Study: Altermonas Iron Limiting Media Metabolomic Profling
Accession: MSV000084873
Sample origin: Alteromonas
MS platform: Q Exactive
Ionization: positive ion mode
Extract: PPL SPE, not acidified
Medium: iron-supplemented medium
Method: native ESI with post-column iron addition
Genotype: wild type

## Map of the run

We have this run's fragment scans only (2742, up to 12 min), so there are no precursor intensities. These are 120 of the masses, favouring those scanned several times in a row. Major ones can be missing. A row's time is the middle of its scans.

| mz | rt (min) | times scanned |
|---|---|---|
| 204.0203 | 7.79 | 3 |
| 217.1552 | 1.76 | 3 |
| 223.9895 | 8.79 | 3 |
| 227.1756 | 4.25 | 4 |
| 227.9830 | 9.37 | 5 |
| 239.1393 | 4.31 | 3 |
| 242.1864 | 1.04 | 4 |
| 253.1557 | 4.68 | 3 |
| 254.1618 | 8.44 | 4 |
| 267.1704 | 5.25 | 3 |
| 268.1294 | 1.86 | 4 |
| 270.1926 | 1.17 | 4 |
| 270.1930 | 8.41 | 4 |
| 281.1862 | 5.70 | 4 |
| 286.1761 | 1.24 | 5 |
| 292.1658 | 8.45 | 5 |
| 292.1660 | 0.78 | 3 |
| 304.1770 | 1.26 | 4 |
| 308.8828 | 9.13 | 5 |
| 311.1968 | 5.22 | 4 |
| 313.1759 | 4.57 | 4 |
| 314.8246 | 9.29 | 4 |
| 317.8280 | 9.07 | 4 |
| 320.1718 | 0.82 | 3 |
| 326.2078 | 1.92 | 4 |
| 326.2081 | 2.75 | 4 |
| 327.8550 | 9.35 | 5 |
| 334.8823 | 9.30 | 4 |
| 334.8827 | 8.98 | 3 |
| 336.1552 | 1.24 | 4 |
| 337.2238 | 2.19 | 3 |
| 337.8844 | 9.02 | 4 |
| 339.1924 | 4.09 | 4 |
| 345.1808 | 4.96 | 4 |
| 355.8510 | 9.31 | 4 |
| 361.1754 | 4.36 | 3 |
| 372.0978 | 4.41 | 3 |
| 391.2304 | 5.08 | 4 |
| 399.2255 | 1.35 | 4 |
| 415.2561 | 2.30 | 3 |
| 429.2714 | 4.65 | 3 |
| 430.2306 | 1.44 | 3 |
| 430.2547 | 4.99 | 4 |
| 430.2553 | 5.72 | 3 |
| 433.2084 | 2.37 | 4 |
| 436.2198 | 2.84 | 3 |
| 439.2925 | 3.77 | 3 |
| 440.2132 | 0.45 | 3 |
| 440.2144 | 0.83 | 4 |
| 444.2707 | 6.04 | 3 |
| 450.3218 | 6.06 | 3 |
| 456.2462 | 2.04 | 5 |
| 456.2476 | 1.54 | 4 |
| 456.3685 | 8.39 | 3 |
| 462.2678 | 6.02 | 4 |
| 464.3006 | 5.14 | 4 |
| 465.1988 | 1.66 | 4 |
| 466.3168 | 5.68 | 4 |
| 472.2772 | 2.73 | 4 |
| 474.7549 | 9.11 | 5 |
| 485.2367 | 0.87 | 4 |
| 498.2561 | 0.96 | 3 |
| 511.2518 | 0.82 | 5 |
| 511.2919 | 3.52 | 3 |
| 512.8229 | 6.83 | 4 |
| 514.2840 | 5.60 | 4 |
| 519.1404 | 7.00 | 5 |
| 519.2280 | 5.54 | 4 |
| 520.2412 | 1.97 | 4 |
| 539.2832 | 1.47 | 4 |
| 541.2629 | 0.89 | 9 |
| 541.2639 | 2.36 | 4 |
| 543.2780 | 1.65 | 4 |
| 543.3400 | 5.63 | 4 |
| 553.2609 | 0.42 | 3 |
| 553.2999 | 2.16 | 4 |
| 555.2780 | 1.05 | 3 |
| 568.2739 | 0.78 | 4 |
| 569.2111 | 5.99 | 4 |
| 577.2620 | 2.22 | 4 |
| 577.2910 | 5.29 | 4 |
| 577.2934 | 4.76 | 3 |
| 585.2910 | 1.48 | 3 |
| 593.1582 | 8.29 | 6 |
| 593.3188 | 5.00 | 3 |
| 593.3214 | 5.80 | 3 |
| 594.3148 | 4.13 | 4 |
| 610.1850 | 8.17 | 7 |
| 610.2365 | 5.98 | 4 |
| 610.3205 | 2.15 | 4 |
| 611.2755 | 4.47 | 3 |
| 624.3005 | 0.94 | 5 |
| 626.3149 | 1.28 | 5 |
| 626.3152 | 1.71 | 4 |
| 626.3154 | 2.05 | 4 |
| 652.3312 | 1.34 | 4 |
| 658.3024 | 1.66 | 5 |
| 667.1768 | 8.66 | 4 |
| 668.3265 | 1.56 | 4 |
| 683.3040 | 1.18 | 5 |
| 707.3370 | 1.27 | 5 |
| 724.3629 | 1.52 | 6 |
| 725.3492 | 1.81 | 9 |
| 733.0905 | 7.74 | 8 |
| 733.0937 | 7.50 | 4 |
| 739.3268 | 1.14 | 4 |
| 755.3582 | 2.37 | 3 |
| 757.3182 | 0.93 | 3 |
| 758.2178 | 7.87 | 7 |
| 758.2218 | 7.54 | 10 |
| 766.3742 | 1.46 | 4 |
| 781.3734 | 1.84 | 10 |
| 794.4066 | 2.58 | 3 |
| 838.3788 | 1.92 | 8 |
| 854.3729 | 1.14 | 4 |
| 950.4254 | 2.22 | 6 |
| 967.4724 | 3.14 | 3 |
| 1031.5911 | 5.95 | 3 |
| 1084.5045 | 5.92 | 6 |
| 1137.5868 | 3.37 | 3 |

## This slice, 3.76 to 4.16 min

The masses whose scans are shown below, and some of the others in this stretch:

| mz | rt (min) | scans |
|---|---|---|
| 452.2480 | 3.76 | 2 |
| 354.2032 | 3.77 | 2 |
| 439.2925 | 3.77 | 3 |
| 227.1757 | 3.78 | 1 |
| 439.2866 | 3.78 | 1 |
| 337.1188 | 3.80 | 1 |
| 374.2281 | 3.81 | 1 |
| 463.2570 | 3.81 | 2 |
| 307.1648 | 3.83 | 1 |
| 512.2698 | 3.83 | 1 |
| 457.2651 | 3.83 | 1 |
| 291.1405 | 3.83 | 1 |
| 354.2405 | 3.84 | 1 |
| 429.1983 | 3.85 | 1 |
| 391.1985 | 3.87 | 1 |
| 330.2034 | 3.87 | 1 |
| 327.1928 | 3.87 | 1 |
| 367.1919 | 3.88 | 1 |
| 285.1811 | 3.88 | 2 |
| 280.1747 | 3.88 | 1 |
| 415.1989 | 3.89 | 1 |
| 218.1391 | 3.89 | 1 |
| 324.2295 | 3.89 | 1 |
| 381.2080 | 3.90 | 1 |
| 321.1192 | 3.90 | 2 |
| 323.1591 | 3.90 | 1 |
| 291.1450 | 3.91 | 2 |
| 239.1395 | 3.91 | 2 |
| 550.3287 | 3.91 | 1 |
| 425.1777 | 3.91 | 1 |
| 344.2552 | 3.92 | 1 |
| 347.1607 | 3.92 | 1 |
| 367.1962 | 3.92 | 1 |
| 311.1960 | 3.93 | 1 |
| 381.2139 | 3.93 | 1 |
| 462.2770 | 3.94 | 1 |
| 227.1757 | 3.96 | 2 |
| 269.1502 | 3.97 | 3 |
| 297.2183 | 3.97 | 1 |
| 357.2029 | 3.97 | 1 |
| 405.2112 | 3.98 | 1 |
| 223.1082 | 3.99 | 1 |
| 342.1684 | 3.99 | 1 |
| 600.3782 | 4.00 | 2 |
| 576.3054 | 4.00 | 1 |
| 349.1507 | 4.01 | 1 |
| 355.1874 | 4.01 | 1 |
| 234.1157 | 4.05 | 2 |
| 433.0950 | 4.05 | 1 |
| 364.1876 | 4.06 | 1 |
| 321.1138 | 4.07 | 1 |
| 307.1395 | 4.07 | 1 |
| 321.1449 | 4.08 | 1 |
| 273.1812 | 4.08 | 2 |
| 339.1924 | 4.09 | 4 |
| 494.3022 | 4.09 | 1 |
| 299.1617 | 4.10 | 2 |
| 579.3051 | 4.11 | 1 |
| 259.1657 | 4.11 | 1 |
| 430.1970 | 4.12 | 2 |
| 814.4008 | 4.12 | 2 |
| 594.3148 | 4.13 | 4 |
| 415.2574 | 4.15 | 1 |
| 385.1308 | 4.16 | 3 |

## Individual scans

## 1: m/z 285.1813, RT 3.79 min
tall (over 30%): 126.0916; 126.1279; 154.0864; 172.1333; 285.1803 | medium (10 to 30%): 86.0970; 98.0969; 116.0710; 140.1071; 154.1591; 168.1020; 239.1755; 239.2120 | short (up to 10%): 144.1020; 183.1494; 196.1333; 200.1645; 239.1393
Composition C14H25N2O4+; not identified further.
Peak formulas, by exact mass:
- 86.0970 = C5H12N+
- 98.0969 = C6H12N+
- 116.0710 = C5H10NO2+
- 126.0916 = C7H12NO+
- 126.1279 = C8H16N+
- 140.1071 = C8H14NO+
- 144.1020 = C7H14NO2+
- 154.0864 = C8H12NO2+
- 154.1591 = C10H20N+
- 168.1020 = C9H14NO2+
- 172.1333 = C9H18NO2+
- 183.1494 = C10H19N2O+
- 196.1333 = C11H18NO2+ (loss of C3H7NO2)
- 200.1645 = C11H22NO2+ (loss of C3H3NO2)
- 239.1393 = C12H19N2O3+ (loss of C2H6O)
- 239.1755 = C13H23N2O2+ (loss of CH2O2)
- 285.1803 = C14H25N2O4+ (precursor)

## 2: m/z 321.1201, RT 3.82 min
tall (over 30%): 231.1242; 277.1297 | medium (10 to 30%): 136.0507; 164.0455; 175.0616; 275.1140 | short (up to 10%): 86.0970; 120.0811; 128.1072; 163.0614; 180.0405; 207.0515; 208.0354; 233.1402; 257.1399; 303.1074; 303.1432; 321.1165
C14H17N4O5+; most likely C14H16N4O5 as [M+H]+. No structure assigned. Likely class: Carboxylic acids and derivatives.
Peak formulas, by exact mass:
- 136.0507 = C6H6N3O+
- 164.0455 = C7H6N3O2+
- 175.0616 = C8H7N4O+
- 180.0405 = C7H6N3O3+
- 207.0515 = C8H7N4O3+
- 208.0354 = C8H6N3O4+
- 231.1242 = C12H15N4O+ (loss of C2H2O4)
- 275.1140 = C13H15N4O3+ (loss of CH2O2)
- 277.1297 = C13H17N4O3+ (loss of CO2)
- 321.1165 = C14H17N4O5+ (precursor)

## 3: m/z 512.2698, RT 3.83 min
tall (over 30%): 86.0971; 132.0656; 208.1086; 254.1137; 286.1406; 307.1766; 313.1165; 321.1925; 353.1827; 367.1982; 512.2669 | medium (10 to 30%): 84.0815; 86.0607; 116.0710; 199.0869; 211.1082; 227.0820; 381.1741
C23H38N5O8+; most likely C23H37N5O8 as [M+H]+. No structure assigned. A better scan would help confirm this.
Peak formulas, by exact mass:
- 84.0815 = C5H10N+
- 86.0607 = C4H8NO+
- 86.0971 = C5H12N+
- 116.0710 = C5H10NO2+
- 132.0656 = C5H10NO3+
- 199.0869 = C12H11N2O+
- 208.1086 = C10H14N3O2+
- 211.1082 = C10H15N2O3+
- 227.0820 = C13H11N2O2+
- 254.1137 = C11H16N3O4+
- 286.1406 = C12H20N3O5+
- 313.1165 = C14H19NO7+•
- 321.1925 = C16H25N4O3+
- 353.1827 = C16H25N4O5+
- 367.1982 = C17H27N4O5+
- 512.2669 = C23H38N5O8+ (precursor)

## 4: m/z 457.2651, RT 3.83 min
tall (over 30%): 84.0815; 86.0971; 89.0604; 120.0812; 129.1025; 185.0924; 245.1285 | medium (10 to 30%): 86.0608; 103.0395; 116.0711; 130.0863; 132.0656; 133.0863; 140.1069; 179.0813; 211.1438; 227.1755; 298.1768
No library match. Ranked ion formulas (unconfirmed): C21H37N4O7+ 0.23. Low-mass fragments fit 140.1069 C8H14NO+, 133.0863 C6H13O3+, 132.0656 C5H10NO3+, 130.0863 C6H12NO2+, 129.1025 C6H13N2O+, 120.0812 C8H10N+, 116.0711 C5H10NO2+, 103.0395 C4H7O3+, 89.0604 C4H9O2+, 86.0971 C5H12N+, 84.0815 C5H10N+. Often a marker: 133.0863 (polyethylene glycol unit), 120.0812 (phenylalanine immonium), 89.0604 (polyethylene glycol unit); isomers are possible.

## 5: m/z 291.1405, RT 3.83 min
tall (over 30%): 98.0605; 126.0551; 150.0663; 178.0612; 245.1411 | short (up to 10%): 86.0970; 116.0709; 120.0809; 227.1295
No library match. Formula: undetermined.

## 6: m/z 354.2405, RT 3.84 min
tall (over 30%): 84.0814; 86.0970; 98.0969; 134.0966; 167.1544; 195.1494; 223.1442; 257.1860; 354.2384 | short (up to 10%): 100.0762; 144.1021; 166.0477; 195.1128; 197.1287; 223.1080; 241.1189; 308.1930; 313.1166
C18H32N3O4+; most likely C18H31N3O4 as [M+H]+. No structure assigned. Likely class: Carboxylic acids and derivatives.
Peak formulas, by exact mass:
- 84.0814 = C5H10N+
- 86.0970 = C5H12N+
- 98.0969 = C6H12N+
- 100.0762 = C5H10NO+
- 134.0966 = C9H12N+
- 167.1544 = C10H19N2+
- 195.1128 = C10H15N2O2+
- 195.1494 = C11H19N2O+
- 223.1080 = C11H15N2O3+
- 223.1442 = C12H19N2O2+
- 241.1189 = C11H17N2O4+
- 257.1860 = C13H25N2O3+ (loss of C5H7NO)
- 354.2384 = C18H32N3O4+ (precursor)

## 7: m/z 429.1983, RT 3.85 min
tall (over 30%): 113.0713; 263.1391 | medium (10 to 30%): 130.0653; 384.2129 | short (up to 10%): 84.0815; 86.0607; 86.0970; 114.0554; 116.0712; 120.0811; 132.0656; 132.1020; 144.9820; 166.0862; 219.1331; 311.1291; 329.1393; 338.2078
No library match. Ranked ion formulas (unconfirmed): C18H29N4O8+ 0.15. Low-mass fragments fit 130.0653 C9H8N+, 120.0811 C8H10N+, 113.0713 C5H9N2O+, 86.0970 C5H12N+.

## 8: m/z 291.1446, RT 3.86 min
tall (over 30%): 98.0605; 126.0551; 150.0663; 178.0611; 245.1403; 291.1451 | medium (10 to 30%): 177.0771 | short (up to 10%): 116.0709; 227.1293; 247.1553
C14H19N4O3+; most likely C14H18N4O3 as [M+H]+. No structure assigned. Likely class: Carboxylic acids and derivatives.
Peak formulas, by exact mass:
- 98.0605 = C5H8NO+
- 126.0551 = C6H8NO2+
- 150.0663 = C7H8N3O+
- 177.0771 = C8H9N4O+
- 178.0611 = C8H8N3O2+
- 227.1293 = C13H15N4+ (loss of CH2O2 + H2O)
- 245.1403 = C13H17N4O+ (loss of CH2O2)
- 291.1451 = C14H19N4O3+ (precursor)

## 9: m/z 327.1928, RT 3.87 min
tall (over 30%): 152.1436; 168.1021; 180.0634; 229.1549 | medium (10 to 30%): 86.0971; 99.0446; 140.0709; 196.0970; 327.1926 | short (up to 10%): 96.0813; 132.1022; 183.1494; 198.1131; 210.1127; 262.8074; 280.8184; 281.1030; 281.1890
Best ion formula, uncertain: C16H27N2O5+.
Peak formulas, by exact mass:
- 86.0971 = C5H12N+
- 96.0813 = C6H10N+
- 99.0446 = C5H7O2+
- 132.1022 = C6H14NO2+
- 140.0709 = C7H10NO2+
- 152.1436 = C10H18N+
- 168.1021 = C9H14NO2+
- 183.1494 = C10H19N2O+
- 196.0970 = C10H14NO3+
- 198.1131 = C10H16NO3+
- 210.1127 = C11H16NO3+
- 229.1549 = C11H21N2O3+ (loss of C5H6O2)
- 327.1926 = C16H27N2O5+ (precursor)

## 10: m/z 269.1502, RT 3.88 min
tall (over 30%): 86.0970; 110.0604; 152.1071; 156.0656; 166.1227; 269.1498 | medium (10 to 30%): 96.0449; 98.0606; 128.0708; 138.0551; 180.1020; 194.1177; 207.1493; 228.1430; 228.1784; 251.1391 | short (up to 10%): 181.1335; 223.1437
Level 4: C13H20N2O4 | [M+H]+.
Peak formulas, by exact mass:
- 86.0970 = C5H12N+
- 96.0449 = C5H6NO+
- 98.0606 = C5H8NO+
- 110.0604 = C6H8NO+
- 128.0708 = C6H10NO2+
- 138.0551 = C7H8NO2+
- 152.1071 = C9H14NO+
- 156.0656 = C7H10NO3+
- 166.1227 = C10H16NO+
- 180.1020 = C10H14NO2+ (loss of C3H7NO2)
- 181.1335 = C10H17N2O+ (loss of C3H4O3)
- 194.1177 = C11H16NO2+ (loss of C2H5NO2)
- 207.1493 = C12H19N2O+ (loss of CH2O3)
- 223.1437 = C12H19N2O2+ (loss of CH2O2)
- 251.1391 = C13H19N2O3+ (loss of H2O)
- 269.1498 = C13H21N2O4+ (precursor)

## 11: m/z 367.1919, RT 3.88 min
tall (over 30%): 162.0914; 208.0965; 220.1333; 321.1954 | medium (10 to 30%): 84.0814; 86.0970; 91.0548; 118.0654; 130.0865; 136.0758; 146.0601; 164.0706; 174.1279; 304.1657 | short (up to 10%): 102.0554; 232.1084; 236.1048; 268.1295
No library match. Formula: undetermined. Low-mass fragments fit 174.1279 C12H16N+, 136.0758 C8H10NO+, 130.0865 C6H12NO2+, 118.0654 C8H8N+, 102.0554 C4H8NO2+, 91.0548 C7H7+, 86.0970 C5H12N+, 84.0814 C5H10N+. Often a marker: 136.0758 (tyrosine immonium), 91.0548 (benzyl or tropylium), 86.0970 (leucine or isoleucine immonium); isomers are possible.

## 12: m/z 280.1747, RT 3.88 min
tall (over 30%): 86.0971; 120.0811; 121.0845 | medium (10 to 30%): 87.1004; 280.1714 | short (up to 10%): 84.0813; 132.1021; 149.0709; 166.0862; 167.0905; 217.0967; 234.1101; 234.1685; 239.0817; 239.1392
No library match. Formula: undetermined. Low-mass fragments fit 120.0811 C8H10N+, 86.0971 C5H12N+. Often a marker: 120.0811 (phenylalanine immonium), 86.0971 (leucine or isoleucine immonium); isomers are possible.

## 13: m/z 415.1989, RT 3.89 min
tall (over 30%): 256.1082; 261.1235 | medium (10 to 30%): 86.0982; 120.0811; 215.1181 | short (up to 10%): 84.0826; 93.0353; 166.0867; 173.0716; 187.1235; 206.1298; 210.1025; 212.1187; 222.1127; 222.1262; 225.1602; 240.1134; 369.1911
C21H27N4O5+; most likely C21H26N4O5 as [M+H]+. No structure assigned. Likely class: Carboxylic acids and derivatives. A better scan would help confirm this.
Peak formulas, by exact mass:
- 120.0811 = C8H10N+
- 166.0867 = C9H12NO2+
- 210.1025 = C13H12N3+
- 215.1181 = C13H15N2O+
- 222.1127 = C12H16NO3+
- 225.1602 = C12H21N2O2+
- 240.1134 = C14H14N3O+
- 256.1082 = C14H14N3O2+
- 261.1235 = C14H17N2O3+
- 369.1911 = C20H25N4O3+ (loss of CH2O2)

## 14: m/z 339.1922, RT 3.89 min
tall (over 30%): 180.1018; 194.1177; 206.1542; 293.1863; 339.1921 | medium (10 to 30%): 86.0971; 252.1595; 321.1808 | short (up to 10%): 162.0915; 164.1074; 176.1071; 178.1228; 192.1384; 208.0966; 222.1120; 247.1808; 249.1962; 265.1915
C17H27N2O5+; most likely C17H26N2O5 as [M+H]+. No structure assigned. Likely class: Carboxylic acids and derivatives.
Peak formulas, by exact mass:
- 86.0971 = C5H12N+
- 162.0915 = C10H12NO+
- 164.1074 = C10H14NO+
- 176.1071 = C11H14NO+
- 178.1228 = C11H16NO+
- 180.1018 = C10H14NO2+
- 192.1384 = C12H18NO+
- 194.1177 = C11H16NO2+
- 206.1542 = C13H20NO+
- 208.0966 = C11H14NO3+
- 222.1120 = C12H16NO3+
- 247.1808 = C15H23N2O+ (loss of C2H4O4)
- 249.1962 = C15H25N2O+ (loss of C2H2O4)
- 252.1595 = C14H22NO3+ (loss of C3H5NO2)
- 265.1915 = C15H25N2O2+ (loss of C2H2O3)
- 293.1863 = C16H25N2O3+ (loss of CH2O2)
- 321.1808 = C17H25N2O4+ (loss of H2O)
- 339.1921 = C17H27N2O5+ (precursor)

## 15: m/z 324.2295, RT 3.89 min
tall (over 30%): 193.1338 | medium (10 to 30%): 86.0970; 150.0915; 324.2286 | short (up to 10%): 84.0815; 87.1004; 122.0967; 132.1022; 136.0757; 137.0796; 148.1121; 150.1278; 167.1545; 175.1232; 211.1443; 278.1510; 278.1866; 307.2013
Best ion formula, uncertain: C17H30N3O3+.
Peak formulas, by exact mass:
- 86.0970 = C5H12N+
- 122.0967 = C8H12N+
- 132.1022 = C6H14NO2+
- 150.0915 = C9H12NO+
- 167.1545 = C10H19N2+
- 175.1232 = C11H15N2+
- 193.1338 = C11H17N2O+
- 211.1443 = C11H19N2O2+
- 307.2013 = C17H27N2O3+ (loss of NH3)
- 324.2286 = C17H30N3O3+ (precursor)

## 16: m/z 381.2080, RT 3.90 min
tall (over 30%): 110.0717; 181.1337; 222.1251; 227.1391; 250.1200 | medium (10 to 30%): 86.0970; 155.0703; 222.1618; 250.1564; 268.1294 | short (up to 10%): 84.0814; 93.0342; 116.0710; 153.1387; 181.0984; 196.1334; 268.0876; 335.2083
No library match. Formula: undetermined. Low-mass fragments fit 155.0703 C8H11O3+, 153.1387 C9H17N2+, 116.0710 C5H10NO2+, 110.0717 C5H8N3+, 93.0342 C6H5O+, 86.0970 C5H12N+, 84.0814 C5H10N+. Often a marker: 110.0717 (histidine immonium), 86.0970 (leucine or isoleucine immonium); isomers are possible.

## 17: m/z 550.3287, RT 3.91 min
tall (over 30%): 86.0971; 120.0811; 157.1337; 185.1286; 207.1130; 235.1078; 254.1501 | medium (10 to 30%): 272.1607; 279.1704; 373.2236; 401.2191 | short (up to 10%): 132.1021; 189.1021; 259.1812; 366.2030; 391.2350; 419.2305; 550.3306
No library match. Ranked ion formulas (unconfirmed): C32H44N3O5+ 0.45. Low-mass fragments fit 157.1337 C8H17N2O+, 132.1021 C6H14NO2+, 120.0811 C8H10N+, 86.0971 C5H12N+. Often a marker: 120.0811 (phenylalanine immonium), 86.0971 (leucine or isoleucine immonium); isomers are possible.

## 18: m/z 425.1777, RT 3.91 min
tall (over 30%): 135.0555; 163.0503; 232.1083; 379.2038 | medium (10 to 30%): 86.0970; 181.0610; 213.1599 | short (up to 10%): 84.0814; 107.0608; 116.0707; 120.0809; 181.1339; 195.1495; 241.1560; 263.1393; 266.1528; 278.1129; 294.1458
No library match. Formula: undetermined. Low-mass fragments fit 120.0809 C8H10N+, 107.0608 C6H7N2+, 86.0970 C5H12N+, 84.0814 C5H10N+.

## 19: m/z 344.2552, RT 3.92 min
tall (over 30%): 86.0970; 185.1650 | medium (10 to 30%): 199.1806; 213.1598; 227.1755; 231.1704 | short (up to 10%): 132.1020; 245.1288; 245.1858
Tentatively Val-Leu-Ile, CCC(C)C(NC(=O)C(CC(C)C)NC(=O)C(N)C(C)C)C(=O)O or a related isomer (C17H33N3O4, [M+H]+). Likely class: Polypeptides.
Peak formulas, by exact mass:
- 86.0970 = C5H12N+
- 185.1650 = C10H21N2O+
- 199.1806 = C11H23N2O+
- 213.1598 = C11H21N2O2+
- 227.1755 = C12H23N2O2+
- 231.1704 = C11H23N2O3+
- 245.1858 = C12H25N2O3+ (loss of C5H9NO)

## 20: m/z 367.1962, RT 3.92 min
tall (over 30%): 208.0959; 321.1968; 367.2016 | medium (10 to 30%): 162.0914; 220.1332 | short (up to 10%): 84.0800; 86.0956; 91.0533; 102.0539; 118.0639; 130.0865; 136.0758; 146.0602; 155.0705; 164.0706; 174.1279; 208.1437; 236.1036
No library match. Formula: undetermined. Low-mass fragments fit 174.1279 C12H16N+, 155.0705 C8H11O3+, 136.0758 C8H10NO+, 130.0865 C6H12NO2+. Often a marker: 136.0758 (tyrosine immonium); isomers are possible.

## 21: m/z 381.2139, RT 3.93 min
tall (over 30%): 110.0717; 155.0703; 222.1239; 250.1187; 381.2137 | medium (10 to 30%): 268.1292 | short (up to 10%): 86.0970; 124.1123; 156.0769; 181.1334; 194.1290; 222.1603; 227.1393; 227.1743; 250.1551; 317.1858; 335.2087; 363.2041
C18H29N4O5+; most likely C18H28N4O5 as [M+H]+. No structure assigned. Likely class: Carboxylic acids and derivatives.
Peak formulas, by exact mass:
- 86.0970 = C5H12N+
- 110.0717 = C5H8N3+
- 155.0703 = C8H11O3+
- 181.1334 = C10H17N2O+
- 222.1239 = C11H16N3O2+
- 227.1393 = C11H19N2O3+
- 250.1187 = C12H16N3O3+
- 250.1551 = C13H20N3O2+
- 268.1292 = C12H18N3O4+
- 381.2137 = C18H29N4O5+ (precursor)

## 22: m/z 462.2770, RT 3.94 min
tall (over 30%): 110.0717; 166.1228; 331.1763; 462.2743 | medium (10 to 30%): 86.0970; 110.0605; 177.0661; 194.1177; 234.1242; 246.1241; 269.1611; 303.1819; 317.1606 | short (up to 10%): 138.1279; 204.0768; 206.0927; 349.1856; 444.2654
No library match. Formula: undetermined. Low-mass fragments fit 166.1228 C10H16NO+, 138.1279 C9H16N+, 110.0717 C5H8N3+, 110.0605 C6H8NO+, 86.0970 C5H12N+. Often a marker: 110.0717 (histidine immonium); isomers are possible.

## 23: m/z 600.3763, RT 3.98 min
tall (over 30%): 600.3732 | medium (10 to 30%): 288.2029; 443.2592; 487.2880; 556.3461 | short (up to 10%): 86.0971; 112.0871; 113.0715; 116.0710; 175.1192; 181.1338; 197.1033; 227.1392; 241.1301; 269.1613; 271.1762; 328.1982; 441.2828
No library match. Formula: undetermined. Low-mass fragments fit 116.0710 C5H10NO2+, 113.0715 C5H9N2O+, 112.0871 C5H10N3+, 86.0971 C5H12N+. Often a marker: 86.0971 (leucine or isoleucine immonium); isomers are possible.

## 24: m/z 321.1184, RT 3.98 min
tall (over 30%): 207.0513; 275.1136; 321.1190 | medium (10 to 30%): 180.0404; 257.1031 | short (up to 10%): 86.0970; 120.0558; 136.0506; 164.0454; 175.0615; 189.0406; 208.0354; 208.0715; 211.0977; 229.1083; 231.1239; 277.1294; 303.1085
Best ion formula, uncertain: C14H17N4O5+. A better scan would help confirm this.
Peak formulas, by exact mass:
- 164.0454 = C7H6N3O2+
- 180.0404 = C7H6N3O3+
- 189.0406 = C8H5N4O2+
- 207.0513 = C8H7N4O3+
- 208.0354 = C8H6N3O4+
- 229.1083 = C12H13N4O+ (loss of C2H4O4)
- 231.1239 = C12H15N4O+ (loss of C2H2O4)
- 257.1031 = C13H13N4O2+ (loss of CH2O2 + H2O)
- 275.1136 = C13H15N4O3+ (loss of CH2O2)
- 277.1294 = C13H17N4O3+ (loss of CO2)
- 321.1190 = C14H17N4O5+ (precursor)

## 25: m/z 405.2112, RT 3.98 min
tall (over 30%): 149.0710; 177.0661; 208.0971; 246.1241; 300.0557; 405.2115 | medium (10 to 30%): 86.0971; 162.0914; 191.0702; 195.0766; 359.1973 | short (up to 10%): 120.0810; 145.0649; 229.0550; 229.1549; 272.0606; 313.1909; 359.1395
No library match. Formula: undetermined. Low-mass fragments fit 120.0810 C8H10N+, 86.0971 C5H12N+.

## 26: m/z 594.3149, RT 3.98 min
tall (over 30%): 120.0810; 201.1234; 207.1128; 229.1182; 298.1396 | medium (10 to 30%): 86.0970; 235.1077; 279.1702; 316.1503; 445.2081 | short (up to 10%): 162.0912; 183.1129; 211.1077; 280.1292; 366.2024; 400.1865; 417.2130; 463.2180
C28H44N5O9+; most likely C28H43N5O9 as [M+H]+. No structure assigned. Likely class: Polypeptides.
Peak formulas, by exact mass:
- 86.0970 = C5H12N+
- 120.0810 = C8H10N+
- 162.0912 = C10H12NO+
- 183.1129 = C9H15N2O2+
- 201.1234 = C9H17N2O3+
- 207.1128 = C11H15N2O2+
- 211.1077 = C10H15N2O3+
- 229.1182 = C10H17N2O4+
- 235.1077 = C12H15N2O3+
- 279.1702 = C15H23N2O3+
- 280.1292 = C13H18N3O4+
- 298.1396 = C13H20N3O5+
- 316.1503 = C13H22N3O6+
- 366.2024 = C18H28N3O5+
- 400.1865 = C21H26N3O5+
- 445.2081 = C22H29N4O6+
- 463.2180 = C22H31N4O7+

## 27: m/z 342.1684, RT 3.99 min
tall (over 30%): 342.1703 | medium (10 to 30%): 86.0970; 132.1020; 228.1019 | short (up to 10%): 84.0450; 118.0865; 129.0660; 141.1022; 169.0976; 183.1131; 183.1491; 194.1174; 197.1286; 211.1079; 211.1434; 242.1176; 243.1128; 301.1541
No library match. Formula: undetermined. Low-mass fragments fit 169.0976 C8H13N2O2+, 141.1022 C7H13N2O+, 132.1020 C6H14NO2+, 129.0660 C5H9N2O2+, 118.0865 C5H12NO2+, 86.0970 C5H12N+, 84.0450 C4H6NO+. Often a marker: 86.0970 (leucine or isoleucine immonium); isomers are possible.

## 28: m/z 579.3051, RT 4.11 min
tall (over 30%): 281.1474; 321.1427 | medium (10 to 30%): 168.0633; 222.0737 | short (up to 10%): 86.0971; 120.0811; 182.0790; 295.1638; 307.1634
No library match. Ranked ion formulas (unconfirmed): C31H44N2NaO7+ 0.29.

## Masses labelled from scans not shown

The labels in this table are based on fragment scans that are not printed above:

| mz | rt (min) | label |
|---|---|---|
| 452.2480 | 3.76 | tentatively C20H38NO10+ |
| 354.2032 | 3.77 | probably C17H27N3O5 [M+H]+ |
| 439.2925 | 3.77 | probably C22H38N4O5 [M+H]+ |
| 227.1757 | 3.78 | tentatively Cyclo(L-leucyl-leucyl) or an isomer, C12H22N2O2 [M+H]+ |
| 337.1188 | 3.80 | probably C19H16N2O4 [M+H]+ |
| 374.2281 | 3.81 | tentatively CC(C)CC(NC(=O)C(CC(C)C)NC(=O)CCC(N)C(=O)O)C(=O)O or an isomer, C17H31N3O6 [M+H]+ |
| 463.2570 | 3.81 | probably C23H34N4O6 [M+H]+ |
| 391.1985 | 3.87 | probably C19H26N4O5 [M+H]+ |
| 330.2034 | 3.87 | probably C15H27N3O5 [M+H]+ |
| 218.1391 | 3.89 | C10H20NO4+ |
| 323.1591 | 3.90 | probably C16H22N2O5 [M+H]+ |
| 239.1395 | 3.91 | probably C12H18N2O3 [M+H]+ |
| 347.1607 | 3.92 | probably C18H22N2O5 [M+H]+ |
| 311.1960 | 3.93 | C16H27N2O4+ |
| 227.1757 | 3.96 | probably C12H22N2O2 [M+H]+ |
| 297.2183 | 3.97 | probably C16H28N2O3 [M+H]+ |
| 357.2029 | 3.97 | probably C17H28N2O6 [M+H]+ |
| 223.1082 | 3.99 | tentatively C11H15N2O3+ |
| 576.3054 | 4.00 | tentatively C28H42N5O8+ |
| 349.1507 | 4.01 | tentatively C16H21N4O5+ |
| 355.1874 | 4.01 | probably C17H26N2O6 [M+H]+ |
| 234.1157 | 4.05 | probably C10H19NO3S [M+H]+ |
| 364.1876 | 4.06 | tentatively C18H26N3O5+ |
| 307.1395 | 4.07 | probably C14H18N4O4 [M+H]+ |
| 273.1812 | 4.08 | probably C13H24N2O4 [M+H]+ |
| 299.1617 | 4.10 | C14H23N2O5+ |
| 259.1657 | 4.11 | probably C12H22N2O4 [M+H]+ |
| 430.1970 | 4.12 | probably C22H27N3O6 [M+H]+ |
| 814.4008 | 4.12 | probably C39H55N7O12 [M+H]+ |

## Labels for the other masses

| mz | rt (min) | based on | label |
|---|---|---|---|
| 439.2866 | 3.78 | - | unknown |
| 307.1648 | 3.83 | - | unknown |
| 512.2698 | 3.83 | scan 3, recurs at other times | probably C23H37N5O8 [M+H]+ (perhaps background, or a peak's tail) |
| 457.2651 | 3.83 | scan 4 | unknown |
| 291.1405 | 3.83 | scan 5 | unknown |
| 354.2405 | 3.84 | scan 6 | probably C18H31N3O4 [M+H]+ |
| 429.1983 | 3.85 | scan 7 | unknown |
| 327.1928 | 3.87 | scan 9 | tentatively C16H27N2O5+ |
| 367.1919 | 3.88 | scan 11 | unknown |
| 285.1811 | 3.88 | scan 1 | C14H25N2O4+ |
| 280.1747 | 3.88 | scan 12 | unknown |
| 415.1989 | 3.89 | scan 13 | probably C21H26N4O5 [M+H]+ |
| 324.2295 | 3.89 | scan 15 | tentatively C17H30N3O3+ |
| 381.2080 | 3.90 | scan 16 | unknown |
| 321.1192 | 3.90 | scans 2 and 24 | probably C14H16N4O5 [M+H]+ |
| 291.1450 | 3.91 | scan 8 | probably C14H18N4O3 [M+H]+ |
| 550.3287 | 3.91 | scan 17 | unknown |
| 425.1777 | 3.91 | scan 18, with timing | probably [M+2Na-H]+ of the molecule that gives 381.2139 (C18H28N4O5) |
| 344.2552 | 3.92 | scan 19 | tentatively Val-Leu-Ile or an isomer, C17H33N3O4 [M+H]+ |
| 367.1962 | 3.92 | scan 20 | unknown |
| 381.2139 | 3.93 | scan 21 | probably C18H28N4O5 [M+H]+ |
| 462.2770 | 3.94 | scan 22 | unknown |
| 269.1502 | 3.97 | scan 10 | probably C13H20N2O4 [M+H]+ |
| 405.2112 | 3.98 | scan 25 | unknown |
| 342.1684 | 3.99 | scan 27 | unknown |
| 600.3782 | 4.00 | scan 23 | unknown |
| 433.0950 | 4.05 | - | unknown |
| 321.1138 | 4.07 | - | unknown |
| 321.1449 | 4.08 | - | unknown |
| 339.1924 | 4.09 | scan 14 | probably C17H26N2O5 [M+H]+ |
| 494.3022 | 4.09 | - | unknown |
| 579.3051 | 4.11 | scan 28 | unknown |
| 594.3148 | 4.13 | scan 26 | probably C28H43N5O9 [M+H]+ |
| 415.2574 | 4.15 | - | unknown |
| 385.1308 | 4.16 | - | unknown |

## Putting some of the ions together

- At 3.93 min, 2 masses probably come from one molecule, C18H28N4O5: 381.2139 [M+H]+ and 425.1777 [M+2Na-H]+.